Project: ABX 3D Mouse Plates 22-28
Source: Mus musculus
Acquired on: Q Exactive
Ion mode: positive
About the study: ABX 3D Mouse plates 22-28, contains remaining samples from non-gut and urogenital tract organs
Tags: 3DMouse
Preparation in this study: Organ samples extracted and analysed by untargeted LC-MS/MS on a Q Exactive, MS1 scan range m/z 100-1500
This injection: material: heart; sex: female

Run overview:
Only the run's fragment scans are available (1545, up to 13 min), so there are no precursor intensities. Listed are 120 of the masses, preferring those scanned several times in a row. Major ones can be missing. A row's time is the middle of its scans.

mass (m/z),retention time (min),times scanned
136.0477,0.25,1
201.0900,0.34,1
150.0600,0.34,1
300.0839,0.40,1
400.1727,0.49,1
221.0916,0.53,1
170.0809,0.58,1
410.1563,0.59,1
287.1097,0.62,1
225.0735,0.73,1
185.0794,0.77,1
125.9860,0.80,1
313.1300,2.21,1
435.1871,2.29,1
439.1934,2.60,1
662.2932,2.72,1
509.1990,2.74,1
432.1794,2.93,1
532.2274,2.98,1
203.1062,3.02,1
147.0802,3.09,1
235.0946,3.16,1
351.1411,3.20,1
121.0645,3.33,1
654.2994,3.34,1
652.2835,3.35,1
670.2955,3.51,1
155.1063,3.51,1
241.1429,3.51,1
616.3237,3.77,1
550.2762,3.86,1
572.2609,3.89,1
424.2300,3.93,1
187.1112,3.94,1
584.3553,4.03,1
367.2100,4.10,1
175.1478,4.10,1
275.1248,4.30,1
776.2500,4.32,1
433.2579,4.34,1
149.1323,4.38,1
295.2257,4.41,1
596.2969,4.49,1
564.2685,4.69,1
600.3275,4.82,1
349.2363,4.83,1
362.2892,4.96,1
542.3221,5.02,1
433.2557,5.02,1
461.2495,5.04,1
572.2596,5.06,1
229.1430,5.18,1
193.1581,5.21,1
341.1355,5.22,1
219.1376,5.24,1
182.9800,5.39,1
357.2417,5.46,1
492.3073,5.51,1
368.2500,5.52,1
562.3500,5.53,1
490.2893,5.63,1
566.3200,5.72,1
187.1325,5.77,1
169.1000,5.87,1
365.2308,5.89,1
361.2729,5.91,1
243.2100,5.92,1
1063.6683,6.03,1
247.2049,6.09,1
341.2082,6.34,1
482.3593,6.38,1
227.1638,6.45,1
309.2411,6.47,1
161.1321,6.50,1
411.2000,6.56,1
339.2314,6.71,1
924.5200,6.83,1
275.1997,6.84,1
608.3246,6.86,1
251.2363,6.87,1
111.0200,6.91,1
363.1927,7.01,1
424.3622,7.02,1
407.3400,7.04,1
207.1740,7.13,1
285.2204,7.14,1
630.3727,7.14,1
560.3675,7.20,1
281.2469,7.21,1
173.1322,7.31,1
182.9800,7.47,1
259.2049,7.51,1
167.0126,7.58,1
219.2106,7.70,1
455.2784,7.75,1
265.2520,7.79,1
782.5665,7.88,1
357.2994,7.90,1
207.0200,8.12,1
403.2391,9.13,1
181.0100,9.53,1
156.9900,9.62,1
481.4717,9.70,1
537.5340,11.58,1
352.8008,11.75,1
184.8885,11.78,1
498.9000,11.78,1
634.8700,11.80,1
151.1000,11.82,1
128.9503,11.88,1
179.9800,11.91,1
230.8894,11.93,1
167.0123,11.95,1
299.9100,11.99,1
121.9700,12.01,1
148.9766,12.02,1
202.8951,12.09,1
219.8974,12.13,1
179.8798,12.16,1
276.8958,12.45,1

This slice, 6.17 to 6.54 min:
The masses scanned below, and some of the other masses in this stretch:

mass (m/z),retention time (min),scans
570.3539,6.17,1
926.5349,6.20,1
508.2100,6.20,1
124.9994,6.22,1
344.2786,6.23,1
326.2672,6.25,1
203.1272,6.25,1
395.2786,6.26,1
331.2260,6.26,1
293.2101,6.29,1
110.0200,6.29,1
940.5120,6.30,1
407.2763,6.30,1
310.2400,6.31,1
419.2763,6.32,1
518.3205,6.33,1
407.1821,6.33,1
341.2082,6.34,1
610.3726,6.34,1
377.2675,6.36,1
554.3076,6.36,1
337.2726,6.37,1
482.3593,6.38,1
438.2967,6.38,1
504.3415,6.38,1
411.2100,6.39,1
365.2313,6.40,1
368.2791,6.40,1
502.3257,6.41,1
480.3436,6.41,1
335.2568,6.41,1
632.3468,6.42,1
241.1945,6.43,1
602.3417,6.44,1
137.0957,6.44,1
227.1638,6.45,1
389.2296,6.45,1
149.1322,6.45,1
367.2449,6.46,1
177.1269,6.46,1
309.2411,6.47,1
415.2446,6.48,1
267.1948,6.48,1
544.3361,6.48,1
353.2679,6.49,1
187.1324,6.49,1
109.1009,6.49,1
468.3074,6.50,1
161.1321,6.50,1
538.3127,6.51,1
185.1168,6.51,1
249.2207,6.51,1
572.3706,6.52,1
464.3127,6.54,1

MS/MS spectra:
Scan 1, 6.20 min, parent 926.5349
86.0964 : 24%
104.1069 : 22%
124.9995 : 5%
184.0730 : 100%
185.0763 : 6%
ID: Fragments with one fitting formula: 104.1069 C5H14NO+, 86.0964 C5H12N+. No confident formula. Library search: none.

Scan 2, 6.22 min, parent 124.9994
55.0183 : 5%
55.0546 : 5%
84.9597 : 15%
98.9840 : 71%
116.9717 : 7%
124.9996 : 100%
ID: Reads as inorganic or metal-containing ion. Confidence 0.80.

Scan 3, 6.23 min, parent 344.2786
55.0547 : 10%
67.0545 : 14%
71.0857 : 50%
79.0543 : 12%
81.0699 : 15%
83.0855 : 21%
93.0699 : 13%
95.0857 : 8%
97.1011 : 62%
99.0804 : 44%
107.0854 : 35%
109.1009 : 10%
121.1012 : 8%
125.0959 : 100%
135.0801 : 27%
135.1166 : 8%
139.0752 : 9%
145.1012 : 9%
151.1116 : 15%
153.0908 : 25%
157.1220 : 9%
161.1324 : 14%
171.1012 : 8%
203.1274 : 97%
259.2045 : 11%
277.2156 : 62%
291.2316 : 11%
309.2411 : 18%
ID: The ion is C19H38NO4+. Confidence 0.97.
Peak assignments: 55.0547 = C4H7+; 67.0545 = C5H7+; 71.0857 = C5H11+; 79.0543 = C6H7+; 81.0699 = C6H9+; 83.0855 = C6H11+; 93.0699 = C7H9+; 95.0857 = C7H11+; 97.1011 = C7H13+; 99.0804 = C6H11O+; 107.0854 = C8H11+; 109.1009 = C8H13+; 121.1012 = C9H13+; 125.0959 = C8H13O+; 135.0801 = C9H11O+; 135.1166 = C10H15+; 139.0752 = C8H11O2+; 145.1012 = C11H13+; 151.1116 = C10H15O+; 153.0908 = C9H13O2+; 157.1220 = C9H17O2+; 161.1324 = C12H17+; 171.1012 = C9H15O3+; 203.1274 = C10H19O4+; 259.2045 = C18H27O+; 277.2156 = C18H29O2+; 291.2316 = C19H31O2+ loss of 2 H2O + NH3; 309.2411 = C19H33O3+ loss of H2O + NH3

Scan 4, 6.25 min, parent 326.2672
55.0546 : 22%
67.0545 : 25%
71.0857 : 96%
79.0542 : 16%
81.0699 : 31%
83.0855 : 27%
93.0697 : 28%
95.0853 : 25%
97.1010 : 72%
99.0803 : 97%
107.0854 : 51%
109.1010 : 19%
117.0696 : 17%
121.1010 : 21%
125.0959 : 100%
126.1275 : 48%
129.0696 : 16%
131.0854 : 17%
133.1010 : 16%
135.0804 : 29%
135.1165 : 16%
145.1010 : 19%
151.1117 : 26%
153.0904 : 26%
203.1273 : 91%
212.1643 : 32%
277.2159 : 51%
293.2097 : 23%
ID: The ion is C19H36NO3+. Confidence 0.99.
Peak assignments: 55.0546 = C4H7+; 67.0545 = C5H7+; 71.0857 = C5H11+; 79.0542 = C6H7+; 81.0699 = C6H9+; 83.0855 = C6H11+; 93.0697 = C7H9+; 95.0853 = C7H11+; 97.1010 = C7H13+; 99.0803 = C6H11O+; 107.0854 = C8H11+; 109.1010 = C8H13+; 117.0696 = C9H9+; 121.1010 = C9H13+; 125.0959 = C8H13O+; 129.0696 = C10H9+; 131.0854 = C10H11+; 133.1010 = C10H13+; 135.0804 = C9H11O+; 135.1165 = C10H15+; 145.1010 = C11H13+; 151.1117 = C10H15O+; 153.0904 = C9H13O2+; 212.1643 = C12H22NO2+; 277.2159 = C18H29O2+

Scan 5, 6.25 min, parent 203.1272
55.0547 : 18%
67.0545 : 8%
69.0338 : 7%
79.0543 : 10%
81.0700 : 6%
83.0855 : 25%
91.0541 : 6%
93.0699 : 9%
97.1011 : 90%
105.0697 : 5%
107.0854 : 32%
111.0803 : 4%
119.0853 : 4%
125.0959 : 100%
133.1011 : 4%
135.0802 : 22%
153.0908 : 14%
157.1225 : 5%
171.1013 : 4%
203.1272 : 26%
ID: The ion is C10H19O4+. Confidence 1.00.
Peak assignments: 55.0547 = C4H7+; 67.0545 = C5H7+; 69.0338 = C4H5O+; 79.0543 = C6H7+; 81.0700 = C6H9+; 83.0855 = C6H11+; 91.0541 = C7H7+; 93.0699 = C7H9+; 97.1011 = C7H13+; 105.0697 = C8H9+; 107.0854 = C8H11+; 111.0803 = C7H11O+ loss of C3H8O3; 119.0853 = C9H11+; 125.0959 = C8H13O+ loss of C2H6O3; 135.0802 = C9H11O+; 153.0908 = C9H13O2+; 157.1225 = C9H17O2+ loss of CH2O2; 171.1013 = C9H15O3+ loss of CH4O; 203.1272 = C10H19O4+ precursor

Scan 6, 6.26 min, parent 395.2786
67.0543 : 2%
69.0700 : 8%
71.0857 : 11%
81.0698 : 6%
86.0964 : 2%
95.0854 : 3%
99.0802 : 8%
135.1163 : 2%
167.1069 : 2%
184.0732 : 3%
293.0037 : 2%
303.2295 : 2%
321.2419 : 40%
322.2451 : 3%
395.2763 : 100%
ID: Best ion formula, uncertain: C23H39O5+. Another ion of the same compound would help confirm this. Confidence 0.65.
Peak assignments: 67.0543 = C5H7+; 69.0700 = C5H9+; 71.0857 = C5H11+; 81.0698 = C6H9+; 95.0854 = C7H11+; 99.0802 = C6H11O+; 135.1163 = C10H15+; 167.1069 = C10H15O2+; 321.2419 = C20H33O3+ loss of C3H6O2; 395.2763 = C23H39O5+ precursor

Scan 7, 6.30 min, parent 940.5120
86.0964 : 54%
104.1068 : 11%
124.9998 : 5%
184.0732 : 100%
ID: Fragments with one fitting formula: 104.1068 C5H14NO+, 86.0964 C5H12N+. No confident formula. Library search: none.

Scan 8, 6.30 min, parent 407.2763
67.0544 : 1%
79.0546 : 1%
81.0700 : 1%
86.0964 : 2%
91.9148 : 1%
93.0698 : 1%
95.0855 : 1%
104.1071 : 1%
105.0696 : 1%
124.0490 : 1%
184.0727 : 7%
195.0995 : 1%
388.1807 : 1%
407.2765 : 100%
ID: Fragments with one fitting formula: 105.0696 C8H9+, 104.1071 C5H14NO+, 95.0855 C7H11+, 93.0698 C7H9+, 86.0964 C5H12N+, 81.0700 C6H9+, 79.0546 C6H7+, 67.0544 C5H7+. No confident formula. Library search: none.

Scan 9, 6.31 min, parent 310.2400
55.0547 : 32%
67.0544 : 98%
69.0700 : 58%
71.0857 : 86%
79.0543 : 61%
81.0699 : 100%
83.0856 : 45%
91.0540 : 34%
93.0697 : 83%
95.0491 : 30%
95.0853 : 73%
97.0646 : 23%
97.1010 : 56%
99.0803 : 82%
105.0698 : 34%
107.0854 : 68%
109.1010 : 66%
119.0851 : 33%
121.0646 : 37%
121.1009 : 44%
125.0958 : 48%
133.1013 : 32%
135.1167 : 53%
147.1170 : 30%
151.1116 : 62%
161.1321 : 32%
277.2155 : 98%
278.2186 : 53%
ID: Fragments with one fitting formula: 109.1010 C8H13+, 107.0854 C8H11+, 105.0698 C8H9+, 99.0803 C6H11O+, 97.1010 C7H13+, 97.0646 C6H9O+, 95.0853 C7H11+, 95.0491 C6H7O+, 93.0697 C7H9+, 91.0540 C7H7+, 83.0856 C6H11+, 81.0699 C6H9+, 79.0543 C6H7+, 71.0857 C5H11+, 69.0700 C5H9+, 67.0544 C5H7+, 55.0547 C4H7+. No confident formula. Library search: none.

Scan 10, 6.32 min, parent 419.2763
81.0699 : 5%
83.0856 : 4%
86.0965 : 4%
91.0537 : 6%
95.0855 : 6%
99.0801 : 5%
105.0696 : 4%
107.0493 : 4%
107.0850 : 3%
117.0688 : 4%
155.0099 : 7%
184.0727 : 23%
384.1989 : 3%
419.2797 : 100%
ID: Fragments with one fitting formula: 107.0850 C8H11+, 107.0493 C7H7O+, 105.0696 C8H9+, 99.0801 C6H11O+, 95.0855 C7H11+, 91.0537 C7H7+, 86.0965 C5H12N+, 83.0856 C6H11+, 81.0699 C6H9+. No confident formula. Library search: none.

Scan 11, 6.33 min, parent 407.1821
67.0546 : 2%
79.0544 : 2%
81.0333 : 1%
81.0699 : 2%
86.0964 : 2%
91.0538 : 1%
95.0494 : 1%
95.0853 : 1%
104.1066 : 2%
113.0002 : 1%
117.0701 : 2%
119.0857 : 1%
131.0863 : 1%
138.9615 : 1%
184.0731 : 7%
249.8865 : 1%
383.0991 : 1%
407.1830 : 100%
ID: Fragments with one fitting formula: 119.0857 C9H11+, 117.0701 C9H9+, 104.1066 C5H14NO+, 95.0853 C7H11+, 95.0494 C6H7O+, 91.0538 C7H7+, 86.0964 C5H12N+, 81.0699 C6H9+, 81.0333 C5H5O+, 79.0544 C6H7+, 67.0546 C5H7+. No confident formula. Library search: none.

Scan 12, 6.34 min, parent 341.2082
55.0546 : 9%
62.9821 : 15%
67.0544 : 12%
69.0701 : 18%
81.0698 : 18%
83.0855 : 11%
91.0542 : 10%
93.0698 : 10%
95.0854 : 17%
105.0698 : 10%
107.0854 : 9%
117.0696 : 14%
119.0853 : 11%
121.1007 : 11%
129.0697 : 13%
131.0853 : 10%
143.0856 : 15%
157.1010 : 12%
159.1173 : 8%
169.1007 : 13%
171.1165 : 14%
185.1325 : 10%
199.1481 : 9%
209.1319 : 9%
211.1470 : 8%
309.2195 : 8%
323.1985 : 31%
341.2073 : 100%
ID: Best ion formula, uncertain: C20H30NaO3+. Confidence 0.55.
Peak assignments: 55.0546 = C4H7+; 67.0544 = C5H7+; 69.0701 = C5H9+; 81.0698 = C6H9+; 83.0855 = C6H11+; 91.0542 = C7H7+; 93.0698 = C7H9+; 95.0854 = C7H11+; 105.0698 = C8H9+; 107.0854 = C8H11+; 117.0696 = C9H9+; 119.0853 = C9H11+; 121.1007 = C9H13+; 129.0697 = C10H9+; 131.0853 = C10H11+; 143.0856 = C11H11+; 157.1010 = C12H13+; 159.1173 = C12H15+; 169.1007 = C13H13+; 171.1165 = C13H15+; 185.1325 = C14H17+; 199.1481 = C15H19+; 211.1470 = C16H19+; 323.1985 = C20H28NaO2+ loss of H2O; 341.2073 = C20H30NaO3+ precursor

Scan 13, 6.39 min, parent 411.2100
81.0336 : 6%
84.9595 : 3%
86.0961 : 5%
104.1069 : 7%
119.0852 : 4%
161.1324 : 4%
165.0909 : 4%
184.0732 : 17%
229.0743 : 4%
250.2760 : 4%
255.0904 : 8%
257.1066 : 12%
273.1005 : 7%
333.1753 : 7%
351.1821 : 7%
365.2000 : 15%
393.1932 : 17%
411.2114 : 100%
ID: Fragments with one fitting formula: 161.1324 C12H17+, 119.0852 C9H11+, 104.1069 C5H14NO+, 86.0961 C5H12N+, 81.0336 C5H5O+. No confident formula. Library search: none.

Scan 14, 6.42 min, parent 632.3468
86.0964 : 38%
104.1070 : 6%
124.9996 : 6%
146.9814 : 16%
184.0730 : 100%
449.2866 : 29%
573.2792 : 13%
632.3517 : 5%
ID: Fragments with one fitting formula: 104.1070 C5H14NO+, 86.0964 C5H12N+. No confident formula. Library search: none.

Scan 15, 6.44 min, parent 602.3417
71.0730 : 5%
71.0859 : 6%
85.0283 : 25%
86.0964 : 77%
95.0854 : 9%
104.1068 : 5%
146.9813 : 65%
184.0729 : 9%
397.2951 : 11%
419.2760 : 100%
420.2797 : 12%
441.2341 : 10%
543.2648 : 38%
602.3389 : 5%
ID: Tentatively the lipid PC 20:1;O (C28H54NO9P, [M+Na]+). Confidence 0.69.
Peak assignments: 71.0859 = C5H11+; 85.0283 = C4H5O2+; 86.0964 = C5H12N+; 95.0854 = C7H11+; 104.1068 = C5H14NO+; 146.9813 = C2H5NaO4P+; 397.2951 = C23H41O5+; 419.2760 = C23H40NaO5+; 602.3389 = C28H54NNaO9P+ precursor

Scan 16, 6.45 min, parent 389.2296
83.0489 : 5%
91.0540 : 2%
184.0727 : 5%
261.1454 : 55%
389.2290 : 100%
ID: Best ion formula, uncertain: C21H34NaO5+. Confidence 0.69.
Peak assignments: 83.0489 = C5H7O+; 91.0540 = C7H7+; 261.1454 = C14H22NaO3+; 389.2290 = C21H34NaO5+ precursor

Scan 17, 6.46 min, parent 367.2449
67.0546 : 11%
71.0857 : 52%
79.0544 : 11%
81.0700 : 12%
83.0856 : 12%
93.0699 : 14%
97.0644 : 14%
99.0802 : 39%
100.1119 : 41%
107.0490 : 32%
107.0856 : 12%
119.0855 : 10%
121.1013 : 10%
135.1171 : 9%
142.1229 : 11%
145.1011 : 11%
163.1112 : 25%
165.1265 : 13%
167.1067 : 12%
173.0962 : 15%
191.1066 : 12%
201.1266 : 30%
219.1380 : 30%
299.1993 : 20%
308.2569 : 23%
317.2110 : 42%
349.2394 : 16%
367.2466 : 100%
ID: Best ion formula, uncertain: C21H35O5+. Confidence 0.75.
Peak assignments: 67.0546 = C5H7+; 71.0857 = C5H11+; 79.0544 = C6H7+; 81.0700 = C6H9+; 83.0856 = C6H11+; 93.0699 = C7H9+; 97.0644 = C6H9O+; 99.0802 = C6H11O+; 107.0490 = C7H7O+; 107.0856 = C8H11+; 119.0855 = C9H11+; 121.1013 = C9H13+; 135.1171 = C10H15+; 145.1011 = C11H13+; 163.1112 = C11H15O+; 165.1265 = C11H17O+; 167.1067 = C10H15O2+; 173.0962 = C12H13O+; 191.1066 = C12H15O2+; 201.1266 = C14H17O+; 219.1380 = C14H19O2+; 299.1993 = C20H27O2+; 317.2110 = C20H29O3+; 367.2466 = C21H35O5+ precursor

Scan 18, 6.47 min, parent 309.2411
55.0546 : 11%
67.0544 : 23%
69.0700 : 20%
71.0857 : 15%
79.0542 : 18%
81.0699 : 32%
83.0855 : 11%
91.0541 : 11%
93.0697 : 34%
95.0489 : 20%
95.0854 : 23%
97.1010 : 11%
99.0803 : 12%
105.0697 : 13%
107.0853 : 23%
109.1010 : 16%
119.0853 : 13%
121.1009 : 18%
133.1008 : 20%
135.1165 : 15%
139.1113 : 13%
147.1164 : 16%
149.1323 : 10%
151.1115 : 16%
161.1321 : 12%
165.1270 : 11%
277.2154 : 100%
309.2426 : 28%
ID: Probably FA 18:3;O methyl ester, C19H32O3, as [M+H]+. Confidence 0.74.
Peak assignments: 55.0546 = C4H7+; 67.0544 = C5H7+; 69.0700 = C5H9+; 71.0857 = C5H11+; 79.0542 = C6H7+; 81.0699 = C6H9+; 83.0855 = C6H11+; 91.0541 = C7H7+; 93.0697 = C7H9+; 95.0489 = C6H7O+; 95.0854 = C7H11+; 97.1010 = C7H13+; 99.0803 = C6H11O+; 105.0697 = C8H9+; 107.0853 = C8H11+; 109.1010 = C8H13+; 119.0853 = C9H11+; 121.1009 = C9H13+; 133.1008 = C10H13+; 135.1165 = C10H15+; 139.1113 = C9H15O+; 147.1164 = C11H15+; 149.1323 = C11H17+; 151.1115 = C10H15O+; 161.1321 = C12H17+; 165.1270 = C11H17O+; 277.2154 = C18H29O2+ loss of CH4O; 309.2426 = C19H33O3+ precursor

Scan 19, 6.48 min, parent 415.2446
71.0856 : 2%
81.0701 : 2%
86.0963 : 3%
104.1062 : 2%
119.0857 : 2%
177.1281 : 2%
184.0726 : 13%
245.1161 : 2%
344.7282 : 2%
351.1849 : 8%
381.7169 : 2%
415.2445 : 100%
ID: Fragments with one fitting formula: 119.0857 C9H11+, 104.1062 C5H14NO+, 86.0963 C5H12N+, 81.0701 C6H9+, 71.0856 C5H11+. No confident formula. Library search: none.

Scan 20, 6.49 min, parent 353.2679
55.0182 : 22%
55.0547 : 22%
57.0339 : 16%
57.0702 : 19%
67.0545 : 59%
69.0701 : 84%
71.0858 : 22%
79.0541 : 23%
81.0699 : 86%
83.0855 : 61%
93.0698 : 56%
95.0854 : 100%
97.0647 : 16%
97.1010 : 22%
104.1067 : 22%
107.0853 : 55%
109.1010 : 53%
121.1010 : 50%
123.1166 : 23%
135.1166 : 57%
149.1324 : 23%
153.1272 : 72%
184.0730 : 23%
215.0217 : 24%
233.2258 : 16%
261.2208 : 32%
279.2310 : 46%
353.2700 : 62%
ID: Fragments with one fitting formula: 153.1272 C10H17O+, 149.1324 C11H17+, 135.1166 C10H15+, 123.1166 C9H15+, 121.1010 C9H13+, 109.1010 C8H13+, 107.0853 C8H11+, 104.1067 C5H14NO+, 97.1010 C7H13+, 97.0647 C6H9O+, 95.0854 C7H11+, 93.0698 C7H9+, 83.0855 C6H11+, 81.0699 C6H9+, 79.0541 C6H7+, 71.0858 C5H11+, 69.0701 C5H9+, 67.0545 C5H7+, 57.0702 C4H9+, 57.0339 C3H5O+, 55.0547 C4H7+, 55.0182 C3H3O+. No confident formula. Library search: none.

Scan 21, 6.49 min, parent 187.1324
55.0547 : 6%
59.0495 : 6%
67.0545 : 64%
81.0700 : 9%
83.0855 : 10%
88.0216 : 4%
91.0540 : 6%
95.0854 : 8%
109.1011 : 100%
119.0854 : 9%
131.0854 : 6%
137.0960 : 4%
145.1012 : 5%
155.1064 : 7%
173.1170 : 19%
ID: Ion C10H19O3+, likely [M+H]+ of C10H18O3; structure open. Confidence 0.98.
Structure candidates for C10H18O3 [M+H]+, most likely first: Methyl 9-oxononanoate, COC(=O)CCCCCCCC=O 0.17; none of these 0.83
Peak assignments: 55.0547 = C4H7+; 59.0495 = C3H7O+; 67.0545 = C5H7+; 81.0700 = C6H9+; 83.0855 = C6H11+; 91.0540 = C7H7+; 95.0854 = C7H11+ loss of C3H8O3; 109.1011 = C8H13+ loss of C2H6O3; 119.0854 = C9H11+; 137.0960 = C9H13O+; 155.1064 = C9H15O2+ loss of CH4O; 173.1170 = C9H17O3+ loss of CH2

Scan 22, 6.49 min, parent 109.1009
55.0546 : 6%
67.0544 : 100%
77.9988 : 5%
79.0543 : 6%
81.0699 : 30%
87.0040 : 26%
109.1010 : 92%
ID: The ion is C8H13+. Confidence 1.00.
Peak assignments: 55.0546 = C4H7+ loss of C4H6; 67.0544 = C5H7+ loss of C3H6; 79.0543 = C6H7+ loss of C2H6; 81.0699 = C6H9+ loss of C2H4; 109.1010 = C8H13+ precursor

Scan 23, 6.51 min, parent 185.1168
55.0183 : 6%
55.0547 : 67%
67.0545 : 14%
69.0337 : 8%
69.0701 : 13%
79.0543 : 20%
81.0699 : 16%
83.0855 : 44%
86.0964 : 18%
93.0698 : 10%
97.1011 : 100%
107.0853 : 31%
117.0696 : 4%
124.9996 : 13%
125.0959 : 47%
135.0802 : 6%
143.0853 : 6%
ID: Neutral losses: C2H4O2 to 125.0959. Fragments with one fitting formula: 125.0959 C8H13O+, 107.0853 C8H11+, 97.1011 C7H13+, 93.0698 C7H9+, 83.0855 C6H11+, 81.0699 C6H9+, 79.0543 C6H7+, 69.0701 C5H9+, 69.0337 C4H5O+, 67.0545 C5H7+, 55.0547 C4H7+, 55.0183 C3H3O+. No confident formula. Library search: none.

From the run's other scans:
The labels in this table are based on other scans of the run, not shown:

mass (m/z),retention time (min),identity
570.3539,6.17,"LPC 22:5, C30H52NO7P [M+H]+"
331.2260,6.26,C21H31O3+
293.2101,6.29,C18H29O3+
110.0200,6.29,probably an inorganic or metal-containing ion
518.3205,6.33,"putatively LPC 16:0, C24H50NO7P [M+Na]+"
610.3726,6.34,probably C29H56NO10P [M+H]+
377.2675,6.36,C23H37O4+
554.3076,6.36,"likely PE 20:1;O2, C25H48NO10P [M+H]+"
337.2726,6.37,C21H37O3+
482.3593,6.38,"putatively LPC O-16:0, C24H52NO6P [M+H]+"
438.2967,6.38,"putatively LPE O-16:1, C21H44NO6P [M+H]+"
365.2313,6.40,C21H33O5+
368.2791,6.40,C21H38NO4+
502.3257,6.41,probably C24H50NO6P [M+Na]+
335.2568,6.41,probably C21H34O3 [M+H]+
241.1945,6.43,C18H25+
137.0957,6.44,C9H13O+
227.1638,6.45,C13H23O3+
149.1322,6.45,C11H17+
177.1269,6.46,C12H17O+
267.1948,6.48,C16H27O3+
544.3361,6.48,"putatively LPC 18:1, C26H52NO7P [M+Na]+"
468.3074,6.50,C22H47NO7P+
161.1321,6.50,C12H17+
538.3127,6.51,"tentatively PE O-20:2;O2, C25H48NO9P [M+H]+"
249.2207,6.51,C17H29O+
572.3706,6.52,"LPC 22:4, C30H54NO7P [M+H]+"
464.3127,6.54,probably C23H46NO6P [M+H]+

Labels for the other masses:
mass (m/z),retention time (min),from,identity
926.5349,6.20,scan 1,unknown
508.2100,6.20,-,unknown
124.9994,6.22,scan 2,probably an inorganic or metal-containing ion
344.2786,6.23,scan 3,C19H38NO4+
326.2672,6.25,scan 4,C19H36NO3+
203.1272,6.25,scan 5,C10H19O4+
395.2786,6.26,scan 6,tentatively C23H39O5+
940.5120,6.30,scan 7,unknown
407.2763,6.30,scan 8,unknown
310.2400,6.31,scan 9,unknown
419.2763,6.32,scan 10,unknown
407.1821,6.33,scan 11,unknown
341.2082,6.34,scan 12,tentatively C20H30NaO3+
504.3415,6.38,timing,probably [M+Na]+ of the molecule that gives 482.3593 (putatively LPC O-16:0)
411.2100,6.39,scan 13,unknown
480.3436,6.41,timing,probably [M+H]+ of the molecule that gives 502.3257 (C24H50NO6P)
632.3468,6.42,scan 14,unknown
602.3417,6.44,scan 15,"tentatively PC 20:1;O, C28H54NO9P [M+Na]+"
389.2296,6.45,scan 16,tentatively C21H34NaO5+
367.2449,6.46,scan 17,tentatively C21H35O5+
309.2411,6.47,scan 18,"likely FA 18:3;O methyl ester, C19H32O3 [M+H]+"
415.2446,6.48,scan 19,unknown
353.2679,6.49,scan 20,unknown
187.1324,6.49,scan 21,probably C10H18O3 [M+H]+
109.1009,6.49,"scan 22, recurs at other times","C8H13+ (perhaps background, or a peak's tail)"
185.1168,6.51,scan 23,unknown

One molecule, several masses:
- At 6.38 min, 2 masses probably come from one molecule, putatively LPC O-16:0 (C24H52NO6P): 482.3593 [M+H]+ and 504.3415 [M+Na]+.
- At 6.41 min, 2 masses probably come from one molecule, C24H50NO6P: 502.3257 [M+Na]+ and 480.3436 [M+H]+.